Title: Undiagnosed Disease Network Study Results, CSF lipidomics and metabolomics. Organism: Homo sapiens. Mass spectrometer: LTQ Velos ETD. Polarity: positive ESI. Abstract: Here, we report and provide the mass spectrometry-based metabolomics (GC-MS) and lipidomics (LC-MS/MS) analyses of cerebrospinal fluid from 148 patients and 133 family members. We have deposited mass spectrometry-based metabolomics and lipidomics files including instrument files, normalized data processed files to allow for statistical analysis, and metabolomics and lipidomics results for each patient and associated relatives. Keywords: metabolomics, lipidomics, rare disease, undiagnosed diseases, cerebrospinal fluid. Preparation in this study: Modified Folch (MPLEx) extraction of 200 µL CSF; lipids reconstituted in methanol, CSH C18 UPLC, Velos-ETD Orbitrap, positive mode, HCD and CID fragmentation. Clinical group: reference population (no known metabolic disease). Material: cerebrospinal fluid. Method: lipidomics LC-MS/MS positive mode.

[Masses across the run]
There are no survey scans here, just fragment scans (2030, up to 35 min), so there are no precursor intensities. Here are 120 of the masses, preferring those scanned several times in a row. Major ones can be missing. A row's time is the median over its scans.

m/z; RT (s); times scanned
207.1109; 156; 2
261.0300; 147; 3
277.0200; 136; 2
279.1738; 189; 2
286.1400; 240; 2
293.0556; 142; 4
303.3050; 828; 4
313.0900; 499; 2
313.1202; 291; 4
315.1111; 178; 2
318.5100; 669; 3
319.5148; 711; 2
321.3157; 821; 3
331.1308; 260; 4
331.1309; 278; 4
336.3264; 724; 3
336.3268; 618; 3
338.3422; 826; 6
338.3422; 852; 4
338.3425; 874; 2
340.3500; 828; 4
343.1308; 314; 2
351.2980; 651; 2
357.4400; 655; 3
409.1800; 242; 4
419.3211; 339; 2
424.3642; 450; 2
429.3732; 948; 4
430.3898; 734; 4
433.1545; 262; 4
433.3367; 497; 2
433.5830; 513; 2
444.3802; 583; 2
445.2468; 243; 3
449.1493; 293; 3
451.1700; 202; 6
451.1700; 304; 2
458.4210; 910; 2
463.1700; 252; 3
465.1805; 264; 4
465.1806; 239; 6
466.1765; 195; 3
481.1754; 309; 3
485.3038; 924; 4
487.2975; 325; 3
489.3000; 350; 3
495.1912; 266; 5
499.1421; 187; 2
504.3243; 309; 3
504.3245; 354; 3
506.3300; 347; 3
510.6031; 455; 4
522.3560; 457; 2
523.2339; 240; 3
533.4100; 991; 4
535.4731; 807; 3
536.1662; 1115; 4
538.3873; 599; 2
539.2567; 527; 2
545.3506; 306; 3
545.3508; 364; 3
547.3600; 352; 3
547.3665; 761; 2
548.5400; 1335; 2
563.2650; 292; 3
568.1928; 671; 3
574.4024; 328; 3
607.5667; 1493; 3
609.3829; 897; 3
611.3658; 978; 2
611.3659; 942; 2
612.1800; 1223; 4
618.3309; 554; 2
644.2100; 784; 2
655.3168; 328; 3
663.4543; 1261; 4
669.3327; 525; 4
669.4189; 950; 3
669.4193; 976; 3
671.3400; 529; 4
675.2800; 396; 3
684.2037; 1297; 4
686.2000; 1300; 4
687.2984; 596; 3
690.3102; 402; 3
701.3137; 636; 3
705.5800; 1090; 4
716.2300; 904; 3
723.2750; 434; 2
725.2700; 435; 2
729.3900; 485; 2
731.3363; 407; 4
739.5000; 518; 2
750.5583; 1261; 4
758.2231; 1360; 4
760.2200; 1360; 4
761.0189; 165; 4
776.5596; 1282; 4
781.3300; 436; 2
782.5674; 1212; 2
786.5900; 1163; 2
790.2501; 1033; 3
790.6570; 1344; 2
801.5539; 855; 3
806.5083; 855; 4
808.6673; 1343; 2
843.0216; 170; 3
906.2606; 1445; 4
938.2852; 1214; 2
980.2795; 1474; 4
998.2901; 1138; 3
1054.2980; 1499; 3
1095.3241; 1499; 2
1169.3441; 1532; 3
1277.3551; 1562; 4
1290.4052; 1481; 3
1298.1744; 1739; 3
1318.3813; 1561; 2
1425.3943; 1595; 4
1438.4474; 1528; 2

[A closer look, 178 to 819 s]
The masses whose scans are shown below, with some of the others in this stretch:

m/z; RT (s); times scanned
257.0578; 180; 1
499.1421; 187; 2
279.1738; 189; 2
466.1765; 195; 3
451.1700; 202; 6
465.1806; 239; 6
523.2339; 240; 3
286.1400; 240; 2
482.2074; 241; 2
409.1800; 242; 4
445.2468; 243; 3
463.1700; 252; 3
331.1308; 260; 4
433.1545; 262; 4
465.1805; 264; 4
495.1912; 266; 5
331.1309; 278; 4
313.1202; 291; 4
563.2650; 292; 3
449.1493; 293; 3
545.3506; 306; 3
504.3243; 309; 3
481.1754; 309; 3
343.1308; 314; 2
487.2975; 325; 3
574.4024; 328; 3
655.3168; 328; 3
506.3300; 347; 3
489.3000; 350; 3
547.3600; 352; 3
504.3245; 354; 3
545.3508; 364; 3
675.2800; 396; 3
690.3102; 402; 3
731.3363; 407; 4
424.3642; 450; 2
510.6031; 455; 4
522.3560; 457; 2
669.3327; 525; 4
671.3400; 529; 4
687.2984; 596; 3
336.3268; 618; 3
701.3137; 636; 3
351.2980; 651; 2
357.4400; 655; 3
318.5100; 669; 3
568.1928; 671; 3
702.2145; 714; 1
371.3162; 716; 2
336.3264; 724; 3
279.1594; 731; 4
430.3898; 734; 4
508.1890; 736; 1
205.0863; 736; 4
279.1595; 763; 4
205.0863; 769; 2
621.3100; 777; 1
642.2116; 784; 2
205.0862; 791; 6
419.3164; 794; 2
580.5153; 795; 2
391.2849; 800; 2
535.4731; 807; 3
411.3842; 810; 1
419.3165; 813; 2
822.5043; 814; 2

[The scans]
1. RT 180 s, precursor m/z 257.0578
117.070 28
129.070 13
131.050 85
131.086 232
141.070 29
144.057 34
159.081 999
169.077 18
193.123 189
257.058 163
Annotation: Neutral losses: H3PO4 to 159.081. Ranked ion formulas (unconfirmed): C11H14O5P+, score 0.56; C12H14ClO4+, score 0.33; C13H14KO3+, score 0.10. Top candidate: [M+H]+ of C11H13O5P. If C11H14O5P+: peaks explained: 159.081 C11H11O+, 131.086 C10H11+, 131.050 C9H7O+. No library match.

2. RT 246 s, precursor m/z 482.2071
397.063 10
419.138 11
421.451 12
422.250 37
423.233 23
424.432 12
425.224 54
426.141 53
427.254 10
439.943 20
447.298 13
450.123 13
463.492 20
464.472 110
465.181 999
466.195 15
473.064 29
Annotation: Neutral losses: NH3 to 465.181. Ranked ion formulas (unconfirmed): C29H28N3O4+, score 0.51. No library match.

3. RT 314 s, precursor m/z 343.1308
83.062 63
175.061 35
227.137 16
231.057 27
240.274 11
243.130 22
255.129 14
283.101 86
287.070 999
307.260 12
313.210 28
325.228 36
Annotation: Neutral losses: C4H8 to 287.070. Ranked ion formulas (unconfirmed): C16H24O6P+, score 0.25. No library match.

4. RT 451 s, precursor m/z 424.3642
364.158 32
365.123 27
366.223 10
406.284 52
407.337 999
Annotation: Tentative composition C22H50NO6+.
Assigned peaks: m/z 407.337 C22H47O6+ loss of NH3

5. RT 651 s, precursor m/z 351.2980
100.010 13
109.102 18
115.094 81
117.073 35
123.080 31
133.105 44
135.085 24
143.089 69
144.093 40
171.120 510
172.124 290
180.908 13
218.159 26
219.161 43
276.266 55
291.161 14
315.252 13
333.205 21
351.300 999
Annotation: Neutral losses: C2H5NO2 to 276.266. Low-mass fragments fit 123.080 C8H11O+. No confident formula. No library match.

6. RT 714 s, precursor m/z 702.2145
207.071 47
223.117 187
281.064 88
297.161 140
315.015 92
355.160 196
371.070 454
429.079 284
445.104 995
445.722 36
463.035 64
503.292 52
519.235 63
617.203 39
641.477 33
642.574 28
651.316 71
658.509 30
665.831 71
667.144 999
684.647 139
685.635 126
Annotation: Likely siloxane background ion. This scan alone may not settle the call.

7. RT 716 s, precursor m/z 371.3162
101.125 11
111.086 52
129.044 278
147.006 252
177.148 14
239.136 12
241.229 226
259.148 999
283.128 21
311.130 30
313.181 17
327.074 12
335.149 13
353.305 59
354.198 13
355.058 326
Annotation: The ion is C22H43O4+. This scan alone may not settle the call. Much of the strong signal is not assigned to this ion.

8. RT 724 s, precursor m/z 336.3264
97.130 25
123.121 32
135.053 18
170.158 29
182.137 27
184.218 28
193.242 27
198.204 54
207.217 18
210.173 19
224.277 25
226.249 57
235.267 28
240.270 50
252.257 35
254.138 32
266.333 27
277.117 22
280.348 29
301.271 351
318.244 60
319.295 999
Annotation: The ion is C22H42NO+. This scan alone may not settle the call.

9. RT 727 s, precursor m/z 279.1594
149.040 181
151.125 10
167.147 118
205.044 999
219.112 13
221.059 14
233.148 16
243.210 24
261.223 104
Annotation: The ion is C16H23O4+. This scan alone may not settle the call. Much of the strong signal is not assigned to this ion.

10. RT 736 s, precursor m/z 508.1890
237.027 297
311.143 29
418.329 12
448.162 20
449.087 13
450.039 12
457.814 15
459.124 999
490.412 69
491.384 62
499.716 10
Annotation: Ranked ion formulas (unconfirmed): C28H31NO6P+, score 0.15. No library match.

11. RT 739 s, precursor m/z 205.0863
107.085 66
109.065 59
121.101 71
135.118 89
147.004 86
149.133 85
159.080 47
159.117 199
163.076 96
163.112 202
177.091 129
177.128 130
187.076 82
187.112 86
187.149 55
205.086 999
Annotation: Tentative composition C12H13O3+. This scan alone may not settle the call.

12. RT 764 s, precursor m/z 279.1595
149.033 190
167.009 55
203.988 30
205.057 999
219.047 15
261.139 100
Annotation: The ion is C16H23O4+. This scan alone may not settle the call. Much of the strong signal is not assigned to this ion.

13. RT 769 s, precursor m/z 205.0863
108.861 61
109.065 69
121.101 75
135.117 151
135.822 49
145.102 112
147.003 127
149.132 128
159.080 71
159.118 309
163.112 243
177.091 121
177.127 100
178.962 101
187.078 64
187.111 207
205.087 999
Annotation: Tentative composition C12H13O3+. This scan alone may not settle the call.

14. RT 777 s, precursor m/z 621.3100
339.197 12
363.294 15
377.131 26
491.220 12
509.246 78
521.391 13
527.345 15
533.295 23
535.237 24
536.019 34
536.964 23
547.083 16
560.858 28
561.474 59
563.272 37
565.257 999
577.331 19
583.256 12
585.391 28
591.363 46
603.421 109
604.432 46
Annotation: Tentative composition C33H51O7P2+. This scan alone may not settle the call.

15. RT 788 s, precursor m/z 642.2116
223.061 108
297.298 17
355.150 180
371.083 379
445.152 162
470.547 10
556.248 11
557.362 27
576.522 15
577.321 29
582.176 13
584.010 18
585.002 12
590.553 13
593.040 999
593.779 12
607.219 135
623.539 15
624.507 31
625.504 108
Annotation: Likely siloxane background ion. This scan alone may not settle the call.

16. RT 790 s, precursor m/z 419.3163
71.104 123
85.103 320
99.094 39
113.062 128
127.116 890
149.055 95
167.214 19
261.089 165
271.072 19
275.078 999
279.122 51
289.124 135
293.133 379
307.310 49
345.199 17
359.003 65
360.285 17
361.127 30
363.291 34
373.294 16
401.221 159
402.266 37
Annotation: The ion is C26H43O4+. This scan alone may not settle the call. Much of the strong signal is not assigned to this ion.

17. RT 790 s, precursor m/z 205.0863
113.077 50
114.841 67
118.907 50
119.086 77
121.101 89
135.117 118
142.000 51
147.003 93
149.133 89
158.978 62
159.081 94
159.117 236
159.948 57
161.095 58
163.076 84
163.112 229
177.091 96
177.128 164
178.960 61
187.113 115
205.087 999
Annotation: Tentative composition C12H13O3+. This scan alone may not settle the call.

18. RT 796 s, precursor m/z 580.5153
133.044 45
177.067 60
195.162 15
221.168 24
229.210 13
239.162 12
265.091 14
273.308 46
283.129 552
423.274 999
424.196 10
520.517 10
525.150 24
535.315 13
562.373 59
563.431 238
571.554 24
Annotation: Tentative composition C32H70NO7+. This scan alone may not settle the call. Much of the strong signal is not assigned to this ion.

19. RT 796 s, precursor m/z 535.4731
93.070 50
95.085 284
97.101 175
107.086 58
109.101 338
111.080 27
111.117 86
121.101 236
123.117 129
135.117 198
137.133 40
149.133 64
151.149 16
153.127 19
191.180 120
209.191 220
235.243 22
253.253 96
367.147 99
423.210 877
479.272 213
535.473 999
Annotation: The ion is C34H63O4+. Class: Glycerolipids.
Assigned peaks: m/z 535.473 C34H63O4+ precursor | m/z 253.253 C17H33O+ | m/z 209.191 C14H25O+ | m/z 191.180 C14H23+ | m/z 149.133 C11H17+ | m/z 137.133 C10H17+ | m/z 135.117 C10H15+ | m/z 123.117 C9H15+ | m/z 121.101 C9H13+ | m/z 111.117 C8H15+ | m/z 109.101 C8H13+ | m/z 107.086 C8H11+ | m/z 97.101 C7H13+ | m/z 95.085 C7H11+ | m/z 93.070 C7H9+

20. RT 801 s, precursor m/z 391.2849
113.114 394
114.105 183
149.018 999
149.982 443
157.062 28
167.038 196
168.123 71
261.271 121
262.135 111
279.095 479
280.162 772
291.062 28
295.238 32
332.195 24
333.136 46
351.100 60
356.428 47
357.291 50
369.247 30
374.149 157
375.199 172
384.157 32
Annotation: Tentative composition C24H39O4+. This scan alone may not settle the call. Much of the strong signal is not assigned to this ion.

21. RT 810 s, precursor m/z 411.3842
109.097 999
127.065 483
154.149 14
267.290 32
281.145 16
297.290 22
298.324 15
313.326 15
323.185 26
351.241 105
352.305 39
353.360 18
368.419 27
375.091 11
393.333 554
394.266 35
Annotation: The ion is C26H51O3+. This scan alone may not settle the call. Much of the strong signal is not assigned to this ion.

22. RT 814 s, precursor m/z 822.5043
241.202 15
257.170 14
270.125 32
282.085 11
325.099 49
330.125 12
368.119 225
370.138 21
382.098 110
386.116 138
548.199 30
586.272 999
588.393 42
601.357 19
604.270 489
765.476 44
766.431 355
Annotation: Tentative composition C48H69N3NaO7+. This scan alone may not settle the call.

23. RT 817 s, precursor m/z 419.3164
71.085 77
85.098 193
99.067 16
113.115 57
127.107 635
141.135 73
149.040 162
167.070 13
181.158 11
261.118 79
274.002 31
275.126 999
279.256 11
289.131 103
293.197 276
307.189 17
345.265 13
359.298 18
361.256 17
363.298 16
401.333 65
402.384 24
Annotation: Tentative composition C26H43O4+. This scan alone may not settle the call. Much of the strong signal is not assigned to this ion.

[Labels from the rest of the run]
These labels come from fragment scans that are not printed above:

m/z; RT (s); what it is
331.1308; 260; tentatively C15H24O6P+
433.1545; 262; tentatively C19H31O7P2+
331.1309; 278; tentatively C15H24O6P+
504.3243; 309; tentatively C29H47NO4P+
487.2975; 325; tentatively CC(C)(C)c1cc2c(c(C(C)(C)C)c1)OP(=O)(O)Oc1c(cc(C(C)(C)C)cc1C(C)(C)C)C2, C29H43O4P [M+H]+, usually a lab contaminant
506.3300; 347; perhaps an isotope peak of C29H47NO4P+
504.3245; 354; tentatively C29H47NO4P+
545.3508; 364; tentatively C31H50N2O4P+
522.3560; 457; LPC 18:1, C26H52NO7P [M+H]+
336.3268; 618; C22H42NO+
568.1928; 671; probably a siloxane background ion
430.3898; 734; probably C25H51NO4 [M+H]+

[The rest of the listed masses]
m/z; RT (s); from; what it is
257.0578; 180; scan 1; unlabelled
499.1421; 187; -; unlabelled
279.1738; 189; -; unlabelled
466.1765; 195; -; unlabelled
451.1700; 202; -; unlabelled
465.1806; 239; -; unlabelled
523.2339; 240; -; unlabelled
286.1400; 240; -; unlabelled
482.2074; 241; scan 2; unlabelled
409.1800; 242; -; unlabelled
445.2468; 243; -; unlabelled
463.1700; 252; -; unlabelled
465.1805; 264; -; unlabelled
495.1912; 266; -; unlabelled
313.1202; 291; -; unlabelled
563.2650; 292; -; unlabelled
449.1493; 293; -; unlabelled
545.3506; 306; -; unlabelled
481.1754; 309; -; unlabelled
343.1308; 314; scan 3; unlabelled
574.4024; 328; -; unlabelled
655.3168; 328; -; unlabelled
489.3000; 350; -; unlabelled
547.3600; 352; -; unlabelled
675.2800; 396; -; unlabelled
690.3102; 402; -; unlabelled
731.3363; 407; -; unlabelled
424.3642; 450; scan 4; tentatively C22H50NO6+
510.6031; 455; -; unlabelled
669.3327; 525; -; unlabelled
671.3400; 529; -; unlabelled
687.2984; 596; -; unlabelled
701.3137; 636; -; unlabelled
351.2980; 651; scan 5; unlabelled
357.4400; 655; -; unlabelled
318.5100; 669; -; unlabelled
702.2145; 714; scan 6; probably a siloxane background ion
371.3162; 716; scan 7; probably C22H43O4+ (the spectrum may be mixed)
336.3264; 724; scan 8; probably C22H42NO+
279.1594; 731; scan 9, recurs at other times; probably C16H23O4+ (the spectrum may be mixed) (perhaps background, or a peak's tail)
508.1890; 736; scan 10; unlabelled
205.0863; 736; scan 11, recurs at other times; tentatively C12H13O3+ (perhaps background, or a peak's tail)
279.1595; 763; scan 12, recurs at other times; probably C16H23O4+ (the spectrum may be mixed) (perhaps background, or a peak's tail)
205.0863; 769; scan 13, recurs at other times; tentatively C12H13O3+ (perhaps background, or a peak's tail)
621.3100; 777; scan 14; tentatively C33H51O7P2+
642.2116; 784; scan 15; probably a siloxane background ion
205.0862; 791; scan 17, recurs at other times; tentatively C12H13O3+ (perhaps background, or a peak's tail)
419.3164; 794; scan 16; probably C26H43O4+ (the spectrum may be mixed)
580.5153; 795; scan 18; tentatively C32H70NO7+ (the spectrum may be mixed)
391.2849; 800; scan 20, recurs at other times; tentatively C24H39O4+ (the spectrum may be mixed) (perhaps background, or a peak's tail)
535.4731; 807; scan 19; C34H63O4+
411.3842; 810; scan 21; probably C26H51O3+ (the spectrum may be mixed)
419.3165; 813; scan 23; tentatively C26H43O4+ (the spectrum may be mixed)
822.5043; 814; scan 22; tentatively C48H69N3NaO7+